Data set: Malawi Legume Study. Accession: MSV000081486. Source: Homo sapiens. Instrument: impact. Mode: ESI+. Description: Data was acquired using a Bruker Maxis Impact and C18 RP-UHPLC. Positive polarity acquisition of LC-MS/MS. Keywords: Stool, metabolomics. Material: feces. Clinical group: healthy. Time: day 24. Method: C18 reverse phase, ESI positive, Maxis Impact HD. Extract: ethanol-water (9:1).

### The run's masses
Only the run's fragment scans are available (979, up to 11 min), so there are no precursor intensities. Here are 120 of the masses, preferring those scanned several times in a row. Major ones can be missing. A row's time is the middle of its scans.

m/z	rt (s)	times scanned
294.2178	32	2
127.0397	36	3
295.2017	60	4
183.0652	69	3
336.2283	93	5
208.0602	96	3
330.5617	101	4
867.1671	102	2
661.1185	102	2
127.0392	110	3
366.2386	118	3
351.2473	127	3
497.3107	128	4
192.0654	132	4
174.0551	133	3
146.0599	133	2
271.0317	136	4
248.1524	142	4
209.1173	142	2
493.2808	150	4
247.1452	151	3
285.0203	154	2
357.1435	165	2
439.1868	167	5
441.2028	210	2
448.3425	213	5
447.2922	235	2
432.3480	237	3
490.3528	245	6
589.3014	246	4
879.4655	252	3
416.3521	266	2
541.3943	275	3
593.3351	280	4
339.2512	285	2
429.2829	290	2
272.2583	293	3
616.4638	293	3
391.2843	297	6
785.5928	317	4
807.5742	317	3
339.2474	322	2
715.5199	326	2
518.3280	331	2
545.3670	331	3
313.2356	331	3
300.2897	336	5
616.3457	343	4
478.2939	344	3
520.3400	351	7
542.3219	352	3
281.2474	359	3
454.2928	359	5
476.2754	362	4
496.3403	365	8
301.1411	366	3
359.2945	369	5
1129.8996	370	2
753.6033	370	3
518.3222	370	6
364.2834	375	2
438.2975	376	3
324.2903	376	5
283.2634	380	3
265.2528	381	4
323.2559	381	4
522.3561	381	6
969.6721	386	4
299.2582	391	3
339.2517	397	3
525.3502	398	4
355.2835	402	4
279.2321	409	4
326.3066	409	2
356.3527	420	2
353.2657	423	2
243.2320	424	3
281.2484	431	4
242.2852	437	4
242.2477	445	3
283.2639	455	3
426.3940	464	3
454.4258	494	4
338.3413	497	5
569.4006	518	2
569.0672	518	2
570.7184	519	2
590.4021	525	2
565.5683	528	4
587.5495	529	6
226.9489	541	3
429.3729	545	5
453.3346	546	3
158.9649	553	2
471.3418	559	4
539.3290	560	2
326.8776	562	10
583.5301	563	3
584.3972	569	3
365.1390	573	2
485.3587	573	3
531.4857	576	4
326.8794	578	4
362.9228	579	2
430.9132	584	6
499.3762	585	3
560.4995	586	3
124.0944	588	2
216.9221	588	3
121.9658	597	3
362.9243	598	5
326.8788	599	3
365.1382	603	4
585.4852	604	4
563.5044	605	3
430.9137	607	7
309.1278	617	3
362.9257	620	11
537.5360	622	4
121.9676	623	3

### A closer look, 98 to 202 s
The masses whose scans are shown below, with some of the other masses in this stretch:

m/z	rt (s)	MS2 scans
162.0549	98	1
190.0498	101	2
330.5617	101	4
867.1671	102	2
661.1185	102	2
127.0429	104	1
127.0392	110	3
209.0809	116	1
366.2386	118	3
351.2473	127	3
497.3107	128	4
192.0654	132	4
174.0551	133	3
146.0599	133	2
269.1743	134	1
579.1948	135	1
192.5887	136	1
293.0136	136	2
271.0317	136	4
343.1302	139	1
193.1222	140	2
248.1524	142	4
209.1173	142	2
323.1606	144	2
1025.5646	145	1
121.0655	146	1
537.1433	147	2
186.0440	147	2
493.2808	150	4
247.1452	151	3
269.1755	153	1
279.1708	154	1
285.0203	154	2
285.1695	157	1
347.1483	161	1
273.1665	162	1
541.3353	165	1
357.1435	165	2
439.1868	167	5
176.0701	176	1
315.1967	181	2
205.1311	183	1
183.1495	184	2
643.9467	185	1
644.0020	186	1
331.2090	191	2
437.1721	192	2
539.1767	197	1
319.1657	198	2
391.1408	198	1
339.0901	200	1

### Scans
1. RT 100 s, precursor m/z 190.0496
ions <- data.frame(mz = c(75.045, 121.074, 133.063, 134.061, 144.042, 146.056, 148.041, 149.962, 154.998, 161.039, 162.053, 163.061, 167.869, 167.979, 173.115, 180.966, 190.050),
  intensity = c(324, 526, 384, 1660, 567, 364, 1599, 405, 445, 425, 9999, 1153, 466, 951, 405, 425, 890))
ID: Ion formula probably C10H8NO3+. A better scan would help confirm this.

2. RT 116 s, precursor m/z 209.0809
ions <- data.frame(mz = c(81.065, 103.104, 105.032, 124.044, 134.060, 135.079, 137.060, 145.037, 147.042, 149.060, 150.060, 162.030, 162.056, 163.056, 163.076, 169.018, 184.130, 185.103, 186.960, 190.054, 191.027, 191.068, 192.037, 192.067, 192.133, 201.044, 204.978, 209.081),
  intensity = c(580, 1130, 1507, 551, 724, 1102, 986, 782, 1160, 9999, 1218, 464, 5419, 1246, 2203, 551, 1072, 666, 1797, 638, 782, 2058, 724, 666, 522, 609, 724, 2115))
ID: Ion C11H13O4+, likely [M+H]+ of C11H12O4; structure open.

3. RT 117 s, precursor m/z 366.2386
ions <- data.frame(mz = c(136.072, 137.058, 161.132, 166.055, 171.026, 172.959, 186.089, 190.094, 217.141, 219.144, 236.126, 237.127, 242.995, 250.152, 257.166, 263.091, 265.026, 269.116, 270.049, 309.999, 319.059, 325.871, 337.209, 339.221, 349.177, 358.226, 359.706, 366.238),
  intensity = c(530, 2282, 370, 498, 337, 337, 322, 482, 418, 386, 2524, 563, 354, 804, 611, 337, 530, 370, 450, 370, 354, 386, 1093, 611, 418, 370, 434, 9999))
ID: The ion is C19H32N3O4+. A better scan would help confirm this.

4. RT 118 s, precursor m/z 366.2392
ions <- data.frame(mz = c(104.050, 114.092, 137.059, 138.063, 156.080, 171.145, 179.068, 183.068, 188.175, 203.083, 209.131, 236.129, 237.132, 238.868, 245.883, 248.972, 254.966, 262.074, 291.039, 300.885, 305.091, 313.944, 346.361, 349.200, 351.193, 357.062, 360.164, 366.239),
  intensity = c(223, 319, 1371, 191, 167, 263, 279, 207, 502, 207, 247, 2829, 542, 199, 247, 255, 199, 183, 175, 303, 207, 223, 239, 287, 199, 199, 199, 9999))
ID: Ion C19H32N3O4+, likely [M+H]+ of C19H31N3O4; structure open. A better scan would help confirm this.
Peak formulas, by exact mass:
  m/z 104.050 C7H6N+
  m/z 114.092 C6H12NO+
  m/z 137.059 C8H9O2+
  m/z 156.080 C11H10N+
  m/z 188.175 C9H22N3O+
  m/z 209.131 C16H17+
  m/z 236.129 C13H18NO3+
  m/z 366.239 C19H32N3O4+ precursor
Structure candidates for C19H31N3O4 [M+H]+, most likely first:
  COc1cc(CCC(=O)NCCCNCCCCNC(C)=O)ccc1O (in silico) 0.16
  other 0.84

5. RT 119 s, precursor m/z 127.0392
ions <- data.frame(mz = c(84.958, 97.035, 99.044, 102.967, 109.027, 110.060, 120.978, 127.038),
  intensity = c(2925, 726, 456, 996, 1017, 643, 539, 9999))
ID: Likely inorganic or metal-containing ion.

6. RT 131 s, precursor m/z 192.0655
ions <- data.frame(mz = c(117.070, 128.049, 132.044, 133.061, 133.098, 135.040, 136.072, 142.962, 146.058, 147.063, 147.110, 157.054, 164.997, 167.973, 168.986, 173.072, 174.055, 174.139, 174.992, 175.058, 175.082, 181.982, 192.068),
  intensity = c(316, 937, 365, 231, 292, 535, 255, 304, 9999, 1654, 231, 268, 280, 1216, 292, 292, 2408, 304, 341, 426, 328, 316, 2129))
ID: The ion is C10H10NO3+. A better scan would help confirm this.

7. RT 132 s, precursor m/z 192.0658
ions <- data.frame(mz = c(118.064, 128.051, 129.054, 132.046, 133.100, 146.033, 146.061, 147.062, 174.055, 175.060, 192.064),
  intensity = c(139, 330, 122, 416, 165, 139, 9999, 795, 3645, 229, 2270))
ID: [M+H]+ of C10H9NO3, probably (2-oxo-2,3-dihydro-1H-indol-3-yl)acetic acid, O=C(O)CC1C(O)=Nc2ccccc21. Likely class: Indoles and derivatives.
Peak formulas, by exact mass:
  m/z 146.061 C9H8NO+ (CH2O2 lost)
  m/z 174.055 C10H8NO2+ (H2O lost)
  m/z 192.064 C10H10NO3+ precursor
Structure candidates for C10H9NO3 [M+H]+, most likely first:
  (2-oxo-2,3-dihydro-1H-indol-3-yl)acetic acid, O=C(O)CC1C(O)=Nc2ccccc21 0.78
  4-hydroxy-1,2-dihydroquinoline-2-carboxylic acid, O=C(O)C1C=C(O)c2ccccc2N1 0.03
  other 0.19

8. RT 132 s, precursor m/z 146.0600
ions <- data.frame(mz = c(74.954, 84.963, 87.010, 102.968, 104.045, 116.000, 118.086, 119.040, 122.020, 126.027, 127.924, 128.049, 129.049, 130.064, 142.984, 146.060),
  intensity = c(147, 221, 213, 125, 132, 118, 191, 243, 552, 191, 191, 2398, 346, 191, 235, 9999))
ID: The ion is C9H8NO+. Possibly formed in the source.
Peak formulas, by exact mass:
  m/z 128.049 C9H6N+ (H2O lost)
  m/z 146.060 C9H8NO+ precursor

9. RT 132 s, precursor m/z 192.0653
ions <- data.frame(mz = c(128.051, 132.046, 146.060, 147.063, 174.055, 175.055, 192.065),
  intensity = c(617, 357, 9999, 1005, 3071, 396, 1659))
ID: [M+H]+ of C10H9NO3, probably (2-oxo-2,3-dihydro-1H-indol-3-yl)acetic acid, O=C(O)CC1C(O)=Nc2ccccc21.
Peak formulas, by exact mass:
  m/z 146.060 C9H8NO+ (CH2O2 lost)
  m/z 174.055 C10H8NO2+ (H2O lost)
  m/z 192.065 C10H10NO3+ precursor
Structure candidates for C10H9NO3 [M+H]+, most likely first:
  (2-oxo-2,3-dihydro-1H-indol-3-yl)acetic acid, O=C(O)CC1C(O)=Nc2ccccc21 0.78
  4-hydroxy-1,2-dihydroquinoline-2-carboxylic acid, O=C(O)C1C=C(O)c2ccccc2N1 0.03
  other 0.19

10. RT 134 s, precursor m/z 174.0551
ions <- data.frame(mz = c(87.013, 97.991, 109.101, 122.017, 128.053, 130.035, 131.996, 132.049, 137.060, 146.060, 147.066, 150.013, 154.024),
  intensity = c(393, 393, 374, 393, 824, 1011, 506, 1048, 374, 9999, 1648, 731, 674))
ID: Comes out with scan 7, and the two masses fit one molecule, C10H9NO3, as [M+H]+ there and [M+H-H2O]+ here. The ion is then C10H8NO2+.
Peak formulas, by exact mass:
  m/z 146.060 C9H8NO+ (CO lost)
Structure candidates for C10H7NO2 [M+H]+, most likely first:
  2-quinolinecarboxylic acid, O=C(O)c1ccc2ccccc2n1 0.39
  other 0.61

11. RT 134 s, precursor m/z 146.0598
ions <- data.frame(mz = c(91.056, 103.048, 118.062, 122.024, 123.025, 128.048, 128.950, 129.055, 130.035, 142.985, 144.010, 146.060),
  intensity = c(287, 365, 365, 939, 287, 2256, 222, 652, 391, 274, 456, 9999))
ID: Ion formula probably C9H8NO+. A better scan would help confirm this.

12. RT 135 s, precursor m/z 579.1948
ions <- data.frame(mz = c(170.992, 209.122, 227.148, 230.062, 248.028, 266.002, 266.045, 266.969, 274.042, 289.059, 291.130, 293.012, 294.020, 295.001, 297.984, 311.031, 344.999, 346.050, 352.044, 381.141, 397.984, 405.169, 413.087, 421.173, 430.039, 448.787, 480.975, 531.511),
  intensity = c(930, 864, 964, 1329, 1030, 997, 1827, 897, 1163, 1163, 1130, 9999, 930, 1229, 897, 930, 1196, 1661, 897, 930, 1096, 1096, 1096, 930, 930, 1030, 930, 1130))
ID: Unassigned.

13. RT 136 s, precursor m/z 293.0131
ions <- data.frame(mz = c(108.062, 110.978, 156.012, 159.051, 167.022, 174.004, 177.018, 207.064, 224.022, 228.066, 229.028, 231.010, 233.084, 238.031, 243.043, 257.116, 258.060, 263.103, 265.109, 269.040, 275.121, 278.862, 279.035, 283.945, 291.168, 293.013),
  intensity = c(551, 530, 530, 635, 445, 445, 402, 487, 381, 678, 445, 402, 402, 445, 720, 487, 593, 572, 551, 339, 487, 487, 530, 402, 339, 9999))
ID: Ion formula probably C9H10N4NaO2S2+. A better scan would help confirm this.

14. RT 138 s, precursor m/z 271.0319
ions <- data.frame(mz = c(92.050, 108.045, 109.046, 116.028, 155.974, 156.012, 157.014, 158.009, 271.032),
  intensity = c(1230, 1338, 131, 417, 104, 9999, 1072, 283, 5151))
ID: Putatively sulfamethizole (C9H10N4O2S2, [M+H]+): Cc1nnc(NS(=O)(=O)c2ccc(N)cc2)s1.
Peak formulas, by exact mass:
  m/z 92.050 C6H6N+
  m/z 108.045 C6H6NO+
  m/z 116.028 C3H6N3S+
  m/z 156.012 C6H6NO2S+
  m/z 158.009 C6H8NS2+
  m/z 271.032 C9H11N4O2S2+ precursor

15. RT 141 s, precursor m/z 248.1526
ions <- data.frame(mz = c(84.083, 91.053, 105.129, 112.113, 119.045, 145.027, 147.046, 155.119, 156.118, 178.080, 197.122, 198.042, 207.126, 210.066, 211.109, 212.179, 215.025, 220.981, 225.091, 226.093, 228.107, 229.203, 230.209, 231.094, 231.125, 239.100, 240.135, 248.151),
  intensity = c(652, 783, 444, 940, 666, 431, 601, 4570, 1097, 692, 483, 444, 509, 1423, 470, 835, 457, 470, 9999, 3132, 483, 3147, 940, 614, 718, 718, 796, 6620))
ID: Fragments with one fitting formula: 155.119 C8H15N2O+, 112.113 C7H14N+.

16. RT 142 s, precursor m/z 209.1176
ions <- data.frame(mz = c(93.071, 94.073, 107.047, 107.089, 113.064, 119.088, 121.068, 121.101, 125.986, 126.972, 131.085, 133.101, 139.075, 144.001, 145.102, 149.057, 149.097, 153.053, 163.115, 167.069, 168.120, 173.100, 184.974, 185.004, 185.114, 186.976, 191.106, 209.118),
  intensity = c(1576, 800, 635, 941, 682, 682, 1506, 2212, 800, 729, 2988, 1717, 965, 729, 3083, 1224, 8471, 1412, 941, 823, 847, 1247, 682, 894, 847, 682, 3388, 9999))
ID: The ion is C12H17O3+.
Peak formulas, by exact mass:
  m/z 93.071 C7H9+
  m/z 121.101 C9H13+ (C3H4O3 lost)
  m/z 131.085 C10H11+ (C2H6O3 lost)
  m/z 133.101 C10H13+ (C2H4O3 lost)
  m/z 139.075 C8H11O2+ (C4H6O lost)
  m/z 145.102 C11H13+ (CH2O2 + H2O lost)
  m/z 149.097 C10H13O+ (C2H4O2 lost)
  m/z 167.069 C9H11O3+ (C3H6 lost)
  m/z 191.106 C12H15O2+ (H2O lost)
  m/z 209.118 C12H17O3+ precursor

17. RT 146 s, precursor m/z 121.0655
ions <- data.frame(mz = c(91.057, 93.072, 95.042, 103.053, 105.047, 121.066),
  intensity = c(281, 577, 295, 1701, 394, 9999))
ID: The ion is C8H9O+. Possibly formed in the source.
Peak formulas, by exact mass:
  m/z 103.053 C8H7+ (H2O lost)
  m/z 121.066 C8H9O+ precursor

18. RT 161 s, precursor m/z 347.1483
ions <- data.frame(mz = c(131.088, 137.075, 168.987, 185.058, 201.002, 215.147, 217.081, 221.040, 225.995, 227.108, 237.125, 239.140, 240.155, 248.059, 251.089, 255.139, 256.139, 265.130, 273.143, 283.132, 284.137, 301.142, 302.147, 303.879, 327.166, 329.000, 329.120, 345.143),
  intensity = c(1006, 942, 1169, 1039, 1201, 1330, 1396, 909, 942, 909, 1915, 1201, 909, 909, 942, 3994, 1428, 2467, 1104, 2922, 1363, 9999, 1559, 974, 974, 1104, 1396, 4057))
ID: Ion C19H23O6+, likely [M+H]+ of C19H22O6; structure open. Some main peaks are unassigned, so the spectrum may be mixed.

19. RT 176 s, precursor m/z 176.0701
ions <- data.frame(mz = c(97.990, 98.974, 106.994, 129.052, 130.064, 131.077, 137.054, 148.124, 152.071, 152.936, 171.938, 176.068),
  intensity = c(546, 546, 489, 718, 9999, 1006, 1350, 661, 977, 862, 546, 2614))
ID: Ion C10H10NO2+, likely [M+H]+ of C10H9NO2; structure open.
Peak formulas, by exact mass:
  m/z 130.064 C9H8N+ (CH2O2 lost)
Structure candidates for C10H9NO2 [M+H]+, most likely first:
  Indole-3-acetic acid, O=C(O)Cc1c[nH]c2ccccc12 0.33
  2-(hydroxymethyl)-1H-quinolin-4-one, O=c1cc(CO)[nH]c2ccccc12 0.03
  other 0.64

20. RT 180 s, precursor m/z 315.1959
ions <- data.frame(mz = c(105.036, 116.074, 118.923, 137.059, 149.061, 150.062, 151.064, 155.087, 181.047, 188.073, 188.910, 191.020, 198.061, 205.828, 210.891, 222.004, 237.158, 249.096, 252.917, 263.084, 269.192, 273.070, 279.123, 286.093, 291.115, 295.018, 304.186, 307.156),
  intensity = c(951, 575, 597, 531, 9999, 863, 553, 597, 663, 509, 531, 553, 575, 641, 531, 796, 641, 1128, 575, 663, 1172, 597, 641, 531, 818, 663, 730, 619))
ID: The ion is C20H27O3+.
Peak formulas, by exact mass:
  m/z 137.059 C8H9O2+
  m/z 149.061 C9H9O2+
  m/z 269.192 C19H25O+ (CH2O2 lost)
Structure candidates for C20H26O3 [M+H]+, most likely first:
  Estradiol acetate, CC(=O)Oc1ccc2c(c1)CCC1C2CCC2(C)C(O)CCC12 0.07
  CC(=O)c1cc(O)cc2c1C1CCC3(C)C(O)CCC3C1CC2 0.03
  other 0.90

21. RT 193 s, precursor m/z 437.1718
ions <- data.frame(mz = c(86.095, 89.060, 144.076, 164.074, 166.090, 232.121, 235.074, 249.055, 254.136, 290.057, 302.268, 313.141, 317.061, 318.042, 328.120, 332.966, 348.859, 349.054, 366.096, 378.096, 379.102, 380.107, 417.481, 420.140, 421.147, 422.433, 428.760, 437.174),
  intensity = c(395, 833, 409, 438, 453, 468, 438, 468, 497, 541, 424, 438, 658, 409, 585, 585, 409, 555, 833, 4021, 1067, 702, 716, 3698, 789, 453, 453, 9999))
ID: Ion formula probably C24H25N2O6+. A better scan would help confirm this.

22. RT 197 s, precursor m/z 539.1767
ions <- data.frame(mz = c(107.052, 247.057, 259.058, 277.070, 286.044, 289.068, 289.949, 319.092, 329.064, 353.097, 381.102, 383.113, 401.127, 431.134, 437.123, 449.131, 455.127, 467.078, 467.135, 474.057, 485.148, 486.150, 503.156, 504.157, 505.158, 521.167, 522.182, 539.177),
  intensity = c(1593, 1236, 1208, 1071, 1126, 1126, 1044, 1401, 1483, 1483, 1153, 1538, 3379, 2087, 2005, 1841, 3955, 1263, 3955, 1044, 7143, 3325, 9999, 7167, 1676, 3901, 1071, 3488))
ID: Neutral losses: H2O to 521.167, 2 H2O to 503.156.

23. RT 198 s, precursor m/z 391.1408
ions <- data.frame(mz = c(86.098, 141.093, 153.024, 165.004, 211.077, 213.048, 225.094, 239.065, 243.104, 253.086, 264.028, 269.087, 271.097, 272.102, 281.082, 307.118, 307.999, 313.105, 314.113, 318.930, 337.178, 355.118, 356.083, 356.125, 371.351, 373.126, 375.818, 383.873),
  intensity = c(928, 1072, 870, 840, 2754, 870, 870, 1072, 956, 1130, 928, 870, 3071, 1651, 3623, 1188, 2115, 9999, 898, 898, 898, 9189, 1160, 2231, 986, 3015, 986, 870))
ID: Ion C20H23O8+, likely [M+H]+ of C20H22O8; structure open.
Peak formulas, by exact mass:
  m/z 165.004 C4H5O7+
  m/z 243.104 C15H15O3+
  m/z 253.086 C16H13O3+
  m/z 271.097 C16H15O4+
  m/z 281.082 C17H13O4+
  m/z 307.118 C16H19O6+ (C4H4O2 lost)
  m/z 313.105 C18H17O5+ (C2H6O3 lost)
  m/z 355.118 C20H19O6+ (2 H2O lost)
  m/z 373.126 C20H21O7+ (H2O lost)
Structure candidates for C20H22O8 [M+H]+, most likely first:
  COc1cc(CCC(=O)O)cc(-c2cc(CCC(=O)O)cc(OC)c2O)c1O 0.30
  COc1ccc(-c2c(CCC(=O)O)cc(OC)c(OC)c2OC)c(C(=O)O)c1 0.04
  other 0.66

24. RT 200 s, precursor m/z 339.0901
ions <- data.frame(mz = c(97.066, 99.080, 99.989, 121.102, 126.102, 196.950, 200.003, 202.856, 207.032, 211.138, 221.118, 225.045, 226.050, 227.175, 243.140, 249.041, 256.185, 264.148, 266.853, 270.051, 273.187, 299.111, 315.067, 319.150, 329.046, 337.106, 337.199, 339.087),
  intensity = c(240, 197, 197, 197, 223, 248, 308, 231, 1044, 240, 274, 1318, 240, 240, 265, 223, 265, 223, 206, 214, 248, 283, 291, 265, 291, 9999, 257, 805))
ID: Likely siloxane background ion. A better scan would help confirm this.

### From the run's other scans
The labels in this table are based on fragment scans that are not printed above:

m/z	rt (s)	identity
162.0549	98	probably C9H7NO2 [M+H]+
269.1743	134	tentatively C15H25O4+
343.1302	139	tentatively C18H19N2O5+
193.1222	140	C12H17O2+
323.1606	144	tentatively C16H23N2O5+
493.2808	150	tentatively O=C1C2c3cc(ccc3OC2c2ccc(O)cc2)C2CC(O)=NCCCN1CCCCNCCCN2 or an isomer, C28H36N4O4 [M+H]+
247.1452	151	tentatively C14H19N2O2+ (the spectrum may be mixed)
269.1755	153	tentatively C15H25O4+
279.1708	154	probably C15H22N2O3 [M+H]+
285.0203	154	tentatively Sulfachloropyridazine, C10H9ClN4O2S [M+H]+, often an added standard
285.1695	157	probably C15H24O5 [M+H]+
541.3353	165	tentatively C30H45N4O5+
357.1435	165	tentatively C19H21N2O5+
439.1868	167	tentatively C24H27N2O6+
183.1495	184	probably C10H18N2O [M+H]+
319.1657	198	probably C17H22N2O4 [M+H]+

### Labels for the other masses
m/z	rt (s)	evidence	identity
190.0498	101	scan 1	tentatively C10H8NO3+
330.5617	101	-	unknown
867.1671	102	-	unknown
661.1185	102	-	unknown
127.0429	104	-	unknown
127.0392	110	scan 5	probably an inorganic or metal-containing ion
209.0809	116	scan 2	probably C11H12O4 [M+H]+
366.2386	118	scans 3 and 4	probably C19H31N3O4 [M+H]+
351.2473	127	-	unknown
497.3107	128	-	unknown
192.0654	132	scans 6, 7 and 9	likely (2-oxo-2,3-dihydro-1H-indol-3-yl)acetic acid, C10H9NO3 [M+H]+
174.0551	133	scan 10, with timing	probably [M+H-H2O]+ of the molecule that gives 192.0654 (likely (2-oxo-2,3-dihydro-1H-indol-3-yl)acetic acid)
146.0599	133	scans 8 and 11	C9H8NO+
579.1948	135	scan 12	unknown
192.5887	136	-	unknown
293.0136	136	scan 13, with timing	probably [M+Na]+ of the molecule that gives 271.0317 (putatively sulfamethizole), often an added standard
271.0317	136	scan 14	putatively sulfamethizole, C9H10N4O2S2 [M+H]+, often an added standard
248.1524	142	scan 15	unknown
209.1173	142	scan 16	C12H17O3+
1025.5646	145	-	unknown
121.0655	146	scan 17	C8H9O+
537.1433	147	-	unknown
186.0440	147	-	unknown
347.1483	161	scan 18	probably C19H22O6 [M+H]+ (the spectrum may be mixed)
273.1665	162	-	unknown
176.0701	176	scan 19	probably C10H9NO2 [M+H]+
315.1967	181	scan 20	C20H27O3+
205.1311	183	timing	probably [M+Na]+ of the molecule that gives 183.1495 (C10H18N2O)
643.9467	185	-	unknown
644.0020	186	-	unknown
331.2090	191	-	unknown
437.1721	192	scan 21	tentatively C24H25N2O6+
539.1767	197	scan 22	unknown
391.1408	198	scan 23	probably C20H22O8 [M+H]+
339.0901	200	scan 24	probably a siloxane background ion

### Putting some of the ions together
- At 132 s, 2 masses probably come from one molecule, likely (2-oxo-2,3-dihydro-1H-indol-3-yl)acetic acid (C10H9NO3): 192.0654 [M+H]+ and 174.0551 [M+H-H2O]+.
- At 136 s, 2 masses probably come from one molecule, putatively sulfamethizole (C9H10N4O2S2), often an added standard: 271.0317 [M+H]+ and 293.0136 [M+Na]+.
- At 184 s, 2 masses probably come from one molecule, C10H18N2O: 183.1495 [M+H]+ and 205.1311 [M+Na]+.